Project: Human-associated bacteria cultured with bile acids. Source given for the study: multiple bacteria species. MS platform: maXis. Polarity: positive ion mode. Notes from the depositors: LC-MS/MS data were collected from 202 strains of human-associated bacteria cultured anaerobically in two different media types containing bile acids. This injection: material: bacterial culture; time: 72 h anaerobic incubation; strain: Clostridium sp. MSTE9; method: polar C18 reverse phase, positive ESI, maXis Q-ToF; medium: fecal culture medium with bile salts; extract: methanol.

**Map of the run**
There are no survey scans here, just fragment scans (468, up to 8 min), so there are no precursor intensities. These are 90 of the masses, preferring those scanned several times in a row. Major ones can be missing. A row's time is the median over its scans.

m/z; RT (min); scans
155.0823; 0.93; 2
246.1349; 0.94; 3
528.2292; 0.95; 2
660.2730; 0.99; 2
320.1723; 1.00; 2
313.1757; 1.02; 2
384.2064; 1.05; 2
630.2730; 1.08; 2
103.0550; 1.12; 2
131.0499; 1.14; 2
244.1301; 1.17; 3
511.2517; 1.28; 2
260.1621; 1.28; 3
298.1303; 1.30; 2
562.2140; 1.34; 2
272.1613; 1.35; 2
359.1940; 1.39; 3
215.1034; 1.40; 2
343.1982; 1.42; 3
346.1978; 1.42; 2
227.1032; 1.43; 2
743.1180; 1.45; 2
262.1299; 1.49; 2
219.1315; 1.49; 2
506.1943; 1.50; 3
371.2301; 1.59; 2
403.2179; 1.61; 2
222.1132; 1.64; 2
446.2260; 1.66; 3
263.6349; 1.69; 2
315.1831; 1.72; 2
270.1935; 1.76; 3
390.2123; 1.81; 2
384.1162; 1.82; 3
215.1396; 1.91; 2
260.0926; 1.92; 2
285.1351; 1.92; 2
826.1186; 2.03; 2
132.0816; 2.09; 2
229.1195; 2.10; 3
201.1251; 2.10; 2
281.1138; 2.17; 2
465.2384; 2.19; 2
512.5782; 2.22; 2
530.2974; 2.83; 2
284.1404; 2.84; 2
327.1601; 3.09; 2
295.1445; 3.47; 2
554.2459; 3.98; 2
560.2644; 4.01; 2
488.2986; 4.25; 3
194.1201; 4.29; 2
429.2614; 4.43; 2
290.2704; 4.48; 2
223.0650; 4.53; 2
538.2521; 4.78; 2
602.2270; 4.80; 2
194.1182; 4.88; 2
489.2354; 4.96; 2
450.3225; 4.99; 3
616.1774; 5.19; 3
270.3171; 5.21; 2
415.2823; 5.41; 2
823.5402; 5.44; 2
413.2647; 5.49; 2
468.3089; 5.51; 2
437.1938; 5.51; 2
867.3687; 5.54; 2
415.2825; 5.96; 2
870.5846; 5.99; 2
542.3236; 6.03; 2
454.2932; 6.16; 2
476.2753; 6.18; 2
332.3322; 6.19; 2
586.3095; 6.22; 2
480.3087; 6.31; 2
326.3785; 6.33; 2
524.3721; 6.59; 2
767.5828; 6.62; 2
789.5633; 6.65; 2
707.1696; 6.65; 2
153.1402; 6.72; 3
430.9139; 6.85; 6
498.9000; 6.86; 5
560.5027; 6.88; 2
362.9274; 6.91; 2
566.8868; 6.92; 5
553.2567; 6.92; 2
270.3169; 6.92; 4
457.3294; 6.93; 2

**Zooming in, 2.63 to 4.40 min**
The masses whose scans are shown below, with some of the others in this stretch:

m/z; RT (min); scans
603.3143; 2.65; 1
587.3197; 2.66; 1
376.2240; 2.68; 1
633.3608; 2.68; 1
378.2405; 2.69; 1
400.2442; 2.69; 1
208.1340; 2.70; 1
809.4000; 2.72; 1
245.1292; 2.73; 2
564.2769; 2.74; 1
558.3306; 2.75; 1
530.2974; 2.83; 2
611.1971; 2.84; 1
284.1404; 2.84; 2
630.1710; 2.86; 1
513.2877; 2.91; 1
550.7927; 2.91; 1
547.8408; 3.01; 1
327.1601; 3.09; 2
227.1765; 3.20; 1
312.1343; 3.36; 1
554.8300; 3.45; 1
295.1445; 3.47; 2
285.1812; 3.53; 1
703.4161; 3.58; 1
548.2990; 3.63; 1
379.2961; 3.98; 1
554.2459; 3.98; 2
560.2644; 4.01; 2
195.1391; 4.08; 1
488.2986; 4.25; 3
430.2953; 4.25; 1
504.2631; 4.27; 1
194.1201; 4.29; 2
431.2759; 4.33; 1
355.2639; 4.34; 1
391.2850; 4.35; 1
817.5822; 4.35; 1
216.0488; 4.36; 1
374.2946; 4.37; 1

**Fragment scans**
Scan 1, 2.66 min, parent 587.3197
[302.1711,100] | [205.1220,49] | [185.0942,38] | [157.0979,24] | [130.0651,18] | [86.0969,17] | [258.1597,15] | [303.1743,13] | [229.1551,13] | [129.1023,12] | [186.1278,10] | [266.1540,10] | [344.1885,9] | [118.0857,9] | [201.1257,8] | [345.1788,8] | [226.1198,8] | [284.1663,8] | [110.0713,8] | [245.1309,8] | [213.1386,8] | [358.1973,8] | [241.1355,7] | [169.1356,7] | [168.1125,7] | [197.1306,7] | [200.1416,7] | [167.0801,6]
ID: Likely formula C29H42N6O7 ([M+H]+, ion C29H43N6O7+). Class: Polypeptides. A better scan would help confirm this.
Annotated peaks:
86.0969: C5H12N+
110.0713: C5H8N3+
129.1023: C6H13N2O+
130.0651: C9H8N+
157.0979: C7H13N2O2+
169.1356: C9H17N2O+
185.0942: C8H13N2O3+
186.1278: C13H16N+
197.1306: C10H17N2O2+
200.1416: C9H18N3O2+
201.1257: C9H17N2O3+
213.1386: C14H17N2+
226.1198: C10H16N3O3+
229.1551: C11H21N2O3+
241.1355: C15H17N2O+
245.1309: C14H17N2O2+
284.1663: C18H22NO2+
344.1885: C20H26NO4+
345.1788: C14H25N4O6+

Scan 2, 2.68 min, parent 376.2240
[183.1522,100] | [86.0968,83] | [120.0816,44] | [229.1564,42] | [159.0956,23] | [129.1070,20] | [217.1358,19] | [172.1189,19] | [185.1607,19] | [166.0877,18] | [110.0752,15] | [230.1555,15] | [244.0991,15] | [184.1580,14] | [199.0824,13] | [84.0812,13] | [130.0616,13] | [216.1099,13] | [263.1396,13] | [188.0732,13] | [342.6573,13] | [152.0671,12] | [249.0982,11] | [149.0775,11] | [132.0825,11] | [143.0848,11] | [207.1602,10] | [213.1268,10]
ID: Likely formula C20H29N3O4 ([M+H]+, ion C20H30N3O4+).
Annotated peaks:
84.0812: C5H10N+
86.0968: C5H12N+
120.0816: C8H10N+
130.0616: C4H8N3O2+
132.0825: C9H10N+
152.0671: C3H10N3O4+
166.0877: C9H12NO2+
207.1602: C10H23O4+
213.1268: C13H15N3+•
217.1358: C13H17N2O+
229.1564: C11H21N2O3+
230.1555: C15H20NO+
244.0991: C14H14NO3+
263.1396: C14H19N2O3+

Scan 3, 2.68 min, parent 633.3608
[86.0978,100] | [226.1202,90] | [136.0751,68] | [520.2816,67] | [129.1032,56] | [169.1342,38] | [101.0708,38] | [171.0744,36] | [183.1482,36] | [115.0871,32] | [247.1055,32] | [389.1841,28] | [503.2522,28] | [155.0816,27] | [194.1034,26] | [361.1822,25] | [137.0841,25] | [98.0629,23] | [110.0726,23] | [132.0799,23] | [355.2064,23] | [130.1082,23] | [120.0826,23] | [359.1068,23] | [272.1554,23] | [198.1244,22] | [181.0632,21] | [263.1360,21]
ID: Tentative composition C31H49N6O8+.
Possible structures for C31H48N6O8 [M+H]+ (probability):
CC(C)CC(N)C(=O)N1CCCC1C(=O)NC(CCC(N)=O)C(=O)NC(Cc1ccc(O)cc1)C(=O)NC(CC(C)C)C(=O)O (0.21)
none of these (0.79)
Annotated peaks:
86.0978: C5H12N+
101.0708: C4H9N2O+
110.0726: C5H8N3+
115.0871: C5H11N2O+
120.0826: C8H10N+
129.1032: C6H13N2O+
136.0751: C6H8N4+•
155.0816: C7H11N2O2+
169.1342: C9H17N2O+
194.1034: C7H16NO5+
198.1244: C9H16N3O2+
226.1202: C10H16N3O3+
247.1055: C8H15N4O5+
263.1360: C9H19N4O5+
272.1554: C16H20N2O2+•
359.1068: C12H17N5O8+•
389.1841: C19H25N4O5+
503.2522: C25H35N4O7+

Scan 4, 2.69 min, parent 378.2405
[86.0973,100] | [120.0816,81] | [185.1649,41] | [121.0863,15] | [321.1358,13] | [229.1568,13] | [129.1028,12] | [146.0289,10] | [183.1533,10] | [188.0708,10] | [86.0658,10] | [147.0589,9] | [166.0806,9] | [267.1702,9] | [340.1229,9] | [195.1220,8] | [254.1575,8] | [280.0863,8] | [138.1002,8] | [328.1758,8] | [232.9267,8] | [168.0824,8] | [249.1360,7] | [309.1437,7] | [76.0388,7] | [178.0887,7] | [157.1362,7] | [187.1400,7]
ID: [M+H]+ of C20H31N3O4; a weak lead is Leu-Val-Phe, CC(C)CC(N)C(=O)NC(C(=O)NC(Cc1ccccc1)C(=O)O)C(C)C or something close to it.
Possible structures for C20H31N3O4 [M+H]+ (probability):
Leu-Val-Phe, CC(C)CC(N)C(=O)NC(C(=O)NC(Cc1ccccc1)C(=O)O)C(C)C (0.34)
Ile-Val-Phe, CCC(C)C(N)C(=O)NC(C(=O)NC(Cc1ccccc1)C(=O)O)C(C)C (0.06)
Val-Ile-Phe, CCC(C)C(NC(=O)C(N)C(C)C)C(=O)NC(Cc1ccccc1)C(=O)O (0.05)
Phe-Leu-Val, CC(C)CC(NC(=O)C(N)Cc1ccccc1)C(=O)NC(C(=O)O)C(C)C (0.04)
Val-Leu-Phe, CC(C)CC(NC(=O)C(N)C(C)C)C(=O)NC(Cc1ccccc1)C(=O)O (0.04)
none of these (0.47)
Annotated peaks:
76.0388: C2H6NO2+
86.0973: C5H12N+
120.0816: C8H10N+
129.1028: C6H13N2O+
168.0824: C12H10N+
185.1649: C10H21N2O+
188.0708: C11H10NO2+
229.1568: C11H21N2O3+
267.1702: C14H23N2O3+

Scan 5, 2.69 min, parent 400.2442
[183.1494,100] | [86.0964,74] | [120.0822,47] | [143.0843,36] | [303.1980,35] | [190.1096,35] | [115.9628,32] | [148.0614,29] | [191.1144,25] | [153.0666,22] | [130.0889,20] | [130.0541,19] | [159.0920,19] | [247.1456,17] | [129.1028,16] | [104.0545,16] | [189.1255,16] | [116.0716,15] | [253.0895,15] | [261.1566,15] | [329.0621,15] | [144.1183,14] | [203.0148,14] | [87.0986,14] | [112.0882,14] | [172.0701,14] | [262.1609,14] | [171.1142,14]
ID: Tentative composition C19H34N3O6+. A better scan would help confirm this.
Possible structures for C19H33N3O6 [M+H]+ (probability):
COC(=O)CNC(=O)C(CC(C)C)NC(=O)C1CCCN1C(=O)OC(C)(C)C (0.15)
none of these (0.85)
Annotated peaks:
86.0964: C5H12N+
112.0882: C5H10N3+
116.0716: C5H10NO2+
120.0822: C8H10N+
129.1028: C6H13N2O+
130.0541: C8H6N2+•
148.0614: C5H10NO4+
153.0666: C7H9N2O2+
159.0920: C10H11N2+
171.1142: C8H15N2O2+
183.1494: C10H19N2O+
189.1255: C8H17N2O3+
190.1096: C8H16NO4+
303.1980: C17H25N3O2+•

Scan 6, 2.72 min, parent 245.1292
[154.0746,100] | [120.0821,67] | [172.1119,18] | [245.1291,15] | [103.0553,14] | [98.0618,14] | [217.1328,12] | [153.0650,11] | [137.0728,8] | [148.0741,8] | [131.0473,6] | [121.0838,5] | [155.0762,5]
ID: [M+H]+ of C14H16N2O2; probably cyclo(L-Phe-D-Pro), O=C1NC(Cc2ccccc2)C(=O)N2CCCC12 or a near isomer. Class: Carboxylic acids and derivatives.
Annotated peaks:
98.0618: C5H8NO+
103.0553: C8H7+
120.0821: C8H10N+
137.0728: C7H9N2O+
154.0746: C7H10N2O2+•
245.1291: C14H17N2O2+ precursor

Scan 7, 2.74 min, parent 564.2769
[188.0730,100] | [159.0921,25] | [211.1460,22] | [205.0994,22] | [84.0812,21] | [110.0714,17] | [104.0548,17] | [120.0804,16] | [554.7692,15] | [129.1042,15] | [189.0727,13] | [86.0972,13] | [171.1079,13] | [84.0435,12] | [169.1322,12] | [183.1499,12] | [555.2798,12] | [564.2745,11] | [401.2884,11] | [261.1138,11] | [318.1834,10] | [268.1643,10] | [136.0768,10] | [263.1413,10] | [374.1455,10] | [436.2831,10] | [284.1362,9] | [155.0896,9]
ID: Small ions: 159.0921 C10H11N2+, 110.0714 C5H8N3+, 86.0972 C5H12N+, 84.0812 C5H10N+. Possible markers: 159.0921 (tryptophan immonium), 110.0714 (histidine immonium), 84.0812 (lysine or pipecolate immonium). Formula: undetermined. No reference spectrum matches.

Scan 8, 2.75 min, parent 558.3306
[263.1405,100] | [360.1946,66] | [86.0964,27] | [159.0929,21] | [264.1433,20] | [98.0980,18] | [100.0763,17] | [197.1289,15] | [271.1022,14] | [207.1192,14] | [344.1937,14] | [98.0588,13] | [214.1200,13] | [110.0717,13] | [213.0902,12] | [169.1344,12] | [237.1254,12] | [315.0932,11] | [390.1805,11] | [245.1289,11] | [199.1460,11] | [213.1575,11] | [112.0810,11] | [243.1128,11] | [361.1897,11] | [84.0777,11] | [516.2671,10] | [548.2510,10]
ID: Likely formula C29H43N5O6 ([M+H]+, ion C29H44N5O6+). A better scan would help confirm this.
Possible structures for C29H43N5O6 [M+H]+ (probability):
CC(C)C(N)C(=O)NC(C(=O)N1CCCC1C(=O)N1CCCC1C(=O)NC(Cc1ccccc1)C(=O)O)C(C)C (0.36)
none of these (0.64)
Annotated peaks:
86.0964: C5H12N+
98.0980: C6H12N+
100.0763: C5H10NO+
110.0717: C5H8N3+
159.0929: C10H11N2+
169.1344: C9H17N2O+
197.1289: C10H17N2O2+
199.1460: C10H19N2O2+
207.1192: C16H15+
213.0902: C12H11N3O+•
214.1200: C9H16N3O3+
237.1254: C12H17N2O3+
245.1289: C14H17N2O2+
263.1405: C14H19N2O3+
271.1022: C19H13NO+•
344.1937: C14H26N5O5+
360.1946: C19H26N3O4+
361.1897: C18H25N4O4+
390.1805: C18H24N5O5+

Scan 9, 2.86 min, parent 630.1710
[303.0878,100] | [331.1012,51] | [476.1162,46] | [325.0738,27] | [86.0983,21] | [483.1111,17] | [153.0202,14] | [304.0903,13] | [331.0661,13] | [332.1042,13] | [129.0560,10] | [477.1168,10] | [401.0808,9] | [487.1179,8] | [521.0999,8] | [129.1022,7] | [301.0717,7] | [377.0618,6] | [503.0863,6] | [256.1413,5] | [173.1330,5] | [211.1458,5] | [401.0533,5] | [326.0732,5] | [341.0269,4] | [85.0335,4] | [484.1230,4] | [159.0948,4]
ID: Small ions: 173.1330 C13H17+, 129.0560 C6H9O3+. Formula: undetermined. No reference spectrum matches.

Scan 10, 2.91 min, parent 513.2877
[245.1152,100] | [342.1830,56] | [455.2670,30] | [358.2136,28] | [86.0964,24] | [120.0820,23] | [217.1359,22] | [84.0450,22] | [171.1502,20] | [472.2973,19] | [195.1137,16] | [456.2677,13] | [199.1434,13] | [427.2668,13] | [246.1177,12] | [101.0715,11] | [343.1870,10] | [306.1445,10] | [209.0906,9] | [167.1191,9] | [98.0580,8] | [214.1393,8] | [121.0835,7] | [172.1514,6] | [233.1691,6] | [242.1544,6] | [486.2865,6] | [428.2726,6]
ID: Small ions: 120.0820 C8H10N+, 101.0715 C4H9N2O+, 86.0964 C5H12N+, 84.0450 C4H6NO+. Possible markers: 120.0820 (phenylalanine immonium), 86.0964 (leucine or isoleucine immonium), 84.0450 (glutamate or glutamine fragment). Formula: undetermined. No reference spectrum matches.

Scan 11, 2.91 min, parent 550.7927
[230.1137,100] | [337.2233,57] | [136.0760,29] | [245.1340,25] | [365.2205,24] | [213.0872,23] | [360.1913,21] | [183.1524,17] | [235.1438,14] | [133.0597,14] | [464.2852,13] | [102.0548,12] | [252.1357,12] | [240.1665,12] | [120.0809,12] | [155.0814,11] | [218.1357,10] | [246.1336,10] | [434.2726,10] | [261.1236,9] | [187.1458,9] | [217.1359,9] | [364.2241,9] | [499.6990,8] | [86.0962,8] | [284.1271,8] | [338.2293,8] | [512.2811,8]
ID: Small ions: 120.0809 C8H10N+, 102.0548 C4H8NO2+, 86.0962 C5H12N+. Formula: undetermined. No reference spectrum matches.

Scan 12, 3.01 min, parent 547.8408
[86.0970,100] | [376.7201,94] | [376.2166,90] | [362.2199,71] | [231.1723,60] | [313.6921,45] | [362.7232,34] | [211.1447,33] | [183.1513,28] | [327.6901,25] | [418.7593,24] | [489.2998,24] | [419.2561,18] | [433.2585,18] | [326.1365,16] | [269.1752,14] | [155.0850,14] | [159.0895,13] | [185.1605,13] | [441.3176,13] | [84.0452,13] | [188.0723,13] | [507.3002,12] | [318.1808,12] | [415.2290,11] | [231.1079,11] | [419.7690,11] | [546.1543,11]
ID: Small ions: 86.0970 C5H12N+, 84.0452 C4H6NO+. Possible markers: 86.0970 (leucine or isoleucine immonium). Formula: undetermined. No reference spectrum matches.

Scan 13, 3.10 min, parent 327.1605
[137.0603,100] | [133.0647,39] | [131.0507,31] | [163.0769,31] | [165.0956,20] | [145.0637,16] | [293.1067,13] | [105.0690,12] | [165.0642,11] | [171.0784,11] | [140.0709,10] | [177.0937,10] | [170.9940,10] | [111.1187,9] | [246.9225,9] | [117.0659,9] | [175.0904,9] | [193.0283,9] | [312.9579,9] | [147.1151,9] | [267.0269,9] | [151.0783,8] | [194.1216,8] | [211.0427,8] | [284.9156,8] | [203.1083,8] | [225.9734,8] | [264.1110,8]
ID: Composition C20H23O4+; not identified further.
Possible structures for C20H26O6 [M+H-2H2O]+ (probability):
Secoisolariciresinol, COc1cc(CC(CO)C(CO)Cc2ccc(O)c(OC)c2)ccc1O (0.28)
none of these (0.72)
Annotated peaks:
131.0507: C9H7O+
133.0647: C9H9O+
137.0603: C8H9O2+
163.0769: C10H11O2+
203.1083: C13H15O2+

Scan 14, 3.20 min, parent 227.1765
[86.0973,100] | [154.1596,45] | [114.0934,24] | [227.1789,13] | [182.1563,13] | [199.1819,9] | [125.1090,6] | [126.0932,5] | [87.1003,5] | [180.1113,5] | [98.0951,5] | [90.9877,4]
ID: Likely formula C12H22N2O2 ([M+H]+, ion C12H23N2O2+). Class: Carboxylic acids and derivatives. A better scan would help confirm this.
Possible structures for C12H22N2O2 [M+H]+ (probability):
Cyclo(L-leucyl-leucyl), CC(C)CC1NC(=O)C(CC(C)C)NC1=O (0.30)
Cyclo-(Leu-Ile), CCC(C)C1N=C(O)C(CC(C)C)N=C1O (0.09)
cyclo(L-isoleucyl-isoleucyl), CCC(C)C1NC(=O)C(C(C)CC)NC1=O (0.05)
none of these (0.56)
Annotated peaks:
86.0973: C5H12N+
125.1090: C7H13N2+
126.0932: C7H12NO+
154.1596: C10H20N+ loss of C2H3NO2
182.1563: C11H20NO+ loss of CH3NO
199.1819: C11H23N2O+ loss of CO
227.1789: C12H23N2O2+ precursor

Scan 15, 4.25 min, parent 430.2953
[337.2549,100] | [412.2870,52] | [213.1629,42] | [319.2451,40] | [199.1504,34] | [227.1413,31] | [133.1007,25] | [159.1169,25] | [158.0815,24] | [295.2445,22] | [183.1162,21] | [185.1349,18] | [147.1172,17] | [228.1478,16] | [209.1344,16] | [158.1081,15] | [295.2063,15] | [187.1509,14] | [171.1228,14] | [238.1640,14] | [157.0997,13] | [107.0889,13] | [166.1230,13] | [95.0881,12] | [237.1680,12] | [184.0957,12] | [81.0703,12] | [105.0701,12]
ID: glycocholic acid, CC(CCC(=O)NCC(=O)O)C1CCC2C3C(O)CC4CC(O)CCC4(C)C3CC(O)C12C or a close isomer (C26H43NO6, [M+H-2H2O]+). Class: Steroids and steroid derivatives.
Possible structures for C26H43NO6 [M+H-2H2O]+ (probability):
glycocholic acid, CC(CCC(=O)NCC(=O)O)C1CCC2C3C(O)CC4CC(O)CCC4(C)C3CC(O)C12C (0.48)
CC(CCC(=O)NCC(=O)O)C1CCC2C3(O)CCC4CC(O)CCC4(C)C3CC(O)C12C (0.08)
none of these (0.44)
Annotated peaks:
81.0703: C6H9+
105.0701: C8H9+
147.1172: C11H15+
158.0815: C7H12NO3+
159.1169: C12H15+
166.1230: C10H16NO+
185.1349: C14H17+
199.1504: C15H19+
209.1344: C16H17+
295.2063: C21H27O+
295.2445: C22H31+
319.2451: C24H31+
337.2549: C24H33O+ loss of C2H7NO3
412.2870: C26H38NO3+ loss of H2O

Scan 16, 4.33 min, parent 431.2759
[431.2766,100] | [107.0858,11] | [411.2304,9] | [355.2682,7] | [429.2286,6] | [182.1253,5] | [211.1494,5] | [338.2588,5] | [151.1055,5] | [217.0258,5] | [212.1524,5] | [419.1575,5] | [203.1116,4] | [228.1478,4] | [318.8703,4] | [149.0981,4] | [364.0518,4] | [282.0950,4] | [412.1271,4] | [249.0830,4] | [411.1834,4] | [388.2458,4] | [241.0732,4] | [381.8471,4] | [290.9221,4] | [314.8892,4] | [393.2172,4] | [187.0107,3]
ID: Small ions: 149.0981 C10H13O+, 107.0858 C8H11+. Formula: undetermined. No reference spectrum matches.

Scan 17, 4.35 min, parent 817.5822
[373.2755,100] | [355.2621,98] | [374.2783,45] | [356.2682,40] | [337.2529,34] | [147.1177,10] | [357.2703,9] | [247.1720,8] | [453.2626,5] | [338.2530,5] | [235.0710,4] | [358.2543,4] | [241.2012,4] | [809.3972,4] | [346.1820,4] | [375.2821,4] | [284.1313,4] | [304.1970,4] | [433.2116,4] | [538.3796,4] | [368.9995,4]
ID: Tentative composition C48H81O10+. A better scan would help confirm this.

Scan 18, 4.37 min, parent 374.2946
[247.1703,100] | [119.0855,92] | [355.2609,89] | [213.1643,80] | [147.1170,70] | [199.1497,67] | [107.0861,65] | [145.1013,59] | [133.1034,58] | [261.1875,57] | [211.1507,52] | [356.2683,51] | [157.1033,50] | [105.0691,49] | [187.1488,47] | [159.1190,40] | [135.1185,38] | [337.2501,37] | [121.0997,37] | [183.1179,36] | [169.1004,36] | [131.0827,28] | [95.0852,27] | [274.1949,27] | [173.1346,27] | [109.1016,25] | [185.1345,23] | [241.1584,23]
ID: Small ions: 173.1346 C13H17+, 135.1185 C10H15+, 109.1016 C8H13+, 107.0861 C8H11+. Formula: undetermined. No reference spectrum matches.

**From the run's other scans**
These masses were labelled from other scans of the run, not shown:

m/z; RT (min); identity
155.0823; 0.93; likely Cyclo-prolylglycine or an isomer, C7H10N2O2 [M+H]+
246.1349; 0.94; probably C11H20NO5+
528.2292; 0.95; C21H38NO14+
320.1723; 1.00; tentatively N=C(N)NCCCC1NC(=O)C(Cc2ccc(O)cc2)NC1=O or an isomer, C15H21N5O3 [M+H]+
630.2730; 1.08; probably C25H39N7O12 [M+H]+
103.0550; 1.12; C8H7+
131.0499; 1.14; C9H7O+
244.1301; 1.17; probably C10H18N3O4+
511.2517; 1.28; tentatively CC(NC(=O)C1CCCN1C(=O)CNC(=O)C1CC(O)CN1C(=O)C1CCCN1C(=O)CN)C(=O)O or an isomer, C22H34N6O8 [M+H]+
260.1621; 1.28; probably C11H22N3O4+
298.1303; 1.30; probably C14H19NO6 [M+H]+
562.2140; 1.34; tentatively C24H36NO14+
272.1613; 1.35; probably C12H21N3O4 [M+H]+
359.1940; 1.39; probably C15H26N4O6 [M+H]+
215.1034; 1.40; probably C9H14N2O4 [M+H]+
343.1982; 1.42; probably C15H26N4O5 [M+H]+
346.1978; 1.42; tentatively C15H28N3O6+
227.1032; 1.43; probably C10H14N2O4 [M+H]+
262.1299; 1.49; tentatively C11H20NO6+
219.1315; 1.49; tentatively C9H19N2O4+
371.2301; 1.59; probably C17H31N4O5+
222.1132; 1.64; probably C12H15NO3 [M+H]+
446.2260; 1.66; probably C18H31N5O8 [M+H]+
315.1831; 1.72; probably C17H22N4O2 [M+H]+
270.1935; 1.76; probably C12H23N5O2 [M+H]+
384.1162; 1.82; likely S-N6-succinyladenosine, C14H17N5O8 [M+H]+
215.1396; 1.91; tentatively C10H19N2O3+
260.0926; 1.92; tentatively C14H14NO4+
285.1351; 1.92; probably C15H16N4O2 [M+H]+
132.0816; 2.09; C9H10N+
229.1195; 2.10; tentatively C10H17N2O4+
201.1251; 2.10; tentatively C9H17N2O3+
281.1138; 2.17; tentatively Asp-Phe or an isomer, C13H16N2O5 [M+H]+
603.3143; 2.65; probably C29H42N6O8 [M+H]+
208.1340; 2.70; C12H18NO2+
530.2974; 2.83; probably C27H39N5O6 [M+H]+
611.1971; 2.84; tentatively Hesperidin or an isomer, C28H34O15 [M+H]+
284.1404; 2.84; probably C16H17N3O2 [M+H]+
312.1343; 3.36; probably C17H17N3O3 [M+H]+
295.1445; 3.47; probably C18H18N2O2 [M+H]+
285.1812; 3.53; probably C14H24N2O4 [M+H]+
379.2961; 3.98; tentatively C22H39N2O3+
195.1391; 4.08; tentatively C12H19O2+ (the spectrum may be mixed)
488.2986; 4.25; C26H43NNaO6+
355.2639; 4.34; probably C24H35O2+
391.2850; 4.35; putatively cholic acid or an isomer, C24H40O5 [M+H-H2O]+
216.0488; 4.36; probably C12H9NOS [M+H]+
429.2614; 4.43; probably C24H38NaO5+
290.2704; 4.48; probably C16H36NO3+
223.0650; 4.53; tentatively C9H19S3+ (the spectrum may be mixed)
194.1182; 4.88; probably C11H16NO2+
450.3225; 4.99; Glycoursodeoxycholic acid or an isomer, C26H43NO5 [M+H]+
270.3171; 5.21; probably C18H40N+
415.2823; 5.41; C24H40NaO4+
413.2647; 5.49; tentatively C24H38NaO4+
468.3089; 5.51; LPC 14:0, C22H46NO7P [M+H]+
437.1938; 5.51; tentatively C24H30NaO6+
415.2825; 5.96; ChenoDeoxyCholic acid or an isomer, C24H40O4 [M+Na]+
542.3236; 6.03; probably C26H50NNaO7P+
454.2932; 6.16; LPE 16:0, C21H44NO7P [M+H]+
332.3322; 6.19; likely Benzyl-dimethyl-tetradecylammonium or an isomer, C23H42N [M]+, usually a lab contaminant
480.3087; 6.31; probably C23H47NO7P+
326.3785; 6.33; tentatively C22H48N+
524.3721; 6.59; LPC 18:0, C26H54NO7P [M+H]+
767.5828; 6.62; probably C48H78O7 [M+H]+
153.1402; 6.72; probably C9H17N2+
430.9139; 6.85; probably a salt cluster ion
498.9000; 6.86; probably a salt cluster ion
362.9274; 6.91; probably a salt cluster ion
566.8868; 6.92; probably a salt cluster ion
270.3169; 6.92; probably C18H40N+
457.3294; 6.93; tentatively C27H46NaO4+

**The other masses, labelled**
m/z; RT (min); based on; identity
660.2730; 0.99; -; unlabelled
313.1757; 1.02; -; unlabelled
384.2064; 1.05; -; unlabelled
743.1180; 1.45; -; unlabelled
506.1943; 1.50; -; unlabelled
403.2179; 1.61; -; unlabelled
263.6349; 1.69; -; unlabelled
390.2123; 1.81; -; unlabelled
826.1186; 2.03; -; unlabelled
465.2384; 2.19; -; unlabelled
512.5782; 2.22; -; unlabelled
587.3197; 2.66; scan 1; probably C29H42N6O7 [M+H]+
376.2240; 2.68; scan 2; probably C20H29N3O4 [M+H]+
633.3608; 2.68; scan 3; tentatively C31H49N6O8+
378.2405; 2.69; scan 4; tentatively Leu-Val-Phe or an isomer, C20H31N3O4 [M+H]+
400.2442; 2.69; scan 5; tentatively C19H34N3O6+
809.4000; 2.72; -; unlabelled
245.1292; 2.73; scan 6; likely cyclo(L-Phe-D-Pro) or an isomer, C14H16N2O2 [M+H]+
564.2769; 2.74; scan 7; unlabelled
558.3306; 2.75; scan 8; probably C29H43N5O6 [M+H]+
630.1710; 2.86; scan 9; unlabelled
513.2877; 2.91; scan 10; unlabelled
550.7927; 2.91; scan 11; unlabelled
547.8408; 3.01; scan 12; unlabelled
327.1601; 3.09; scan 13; C20H23O4+
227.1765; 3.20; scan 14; probably C12H22N2O2 [M+H]+
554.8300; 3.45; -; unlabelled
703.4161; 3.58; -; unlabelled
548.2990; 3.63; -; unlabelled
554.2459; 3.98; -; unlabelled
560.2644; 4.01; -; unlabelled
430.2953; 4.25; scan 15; glycocholic acid or an isomer, C26H43NO6 [M+H-2H2O]+
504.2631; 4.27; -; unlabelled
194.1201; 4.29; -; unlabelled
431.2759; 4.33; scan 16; unlabelled
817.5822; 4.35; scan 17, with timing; probably [2M+H]+ of the molecule that gives 391.2850 (putatively cholic acid or an isomer)
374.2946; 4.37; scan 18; unlabelled
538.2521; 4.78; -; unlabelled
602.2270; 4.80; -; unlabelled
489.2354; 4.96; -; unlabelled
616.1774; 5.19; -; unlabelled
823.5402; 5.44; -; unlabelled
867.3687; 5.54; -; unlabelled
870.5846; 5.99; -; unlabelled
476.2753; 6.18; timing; probably [M+Na]+ of the molecule that gives 454.2932 (LPE 16:0)
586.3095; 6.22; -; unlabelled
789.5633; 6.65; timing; probably [M+Na]+ of the molecule that gives 767.5828 (C48H78O7)
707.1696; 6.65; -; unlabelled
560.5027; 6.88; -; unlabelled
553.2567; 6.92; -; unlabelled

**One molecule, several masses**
- At 4.35 min, 2 masses probably come from one molecule, putatively cholic acid or an isomer (C24H40O5): 391.2850 [M+H-H2O]+ and 817.5822 [2M+H]+.
- At 6.16 min, 2 masses probably come from one molecule, LPE 16:0 (C21H44NO7P): 454.2932 [M+H]+ and 476.2753 [M+Na]+.
- At 6.62 min, 2 masses probably come from one molecule, C48H78O7: 767.5828 [M+H]+ and 789.5633 [M+Na]+.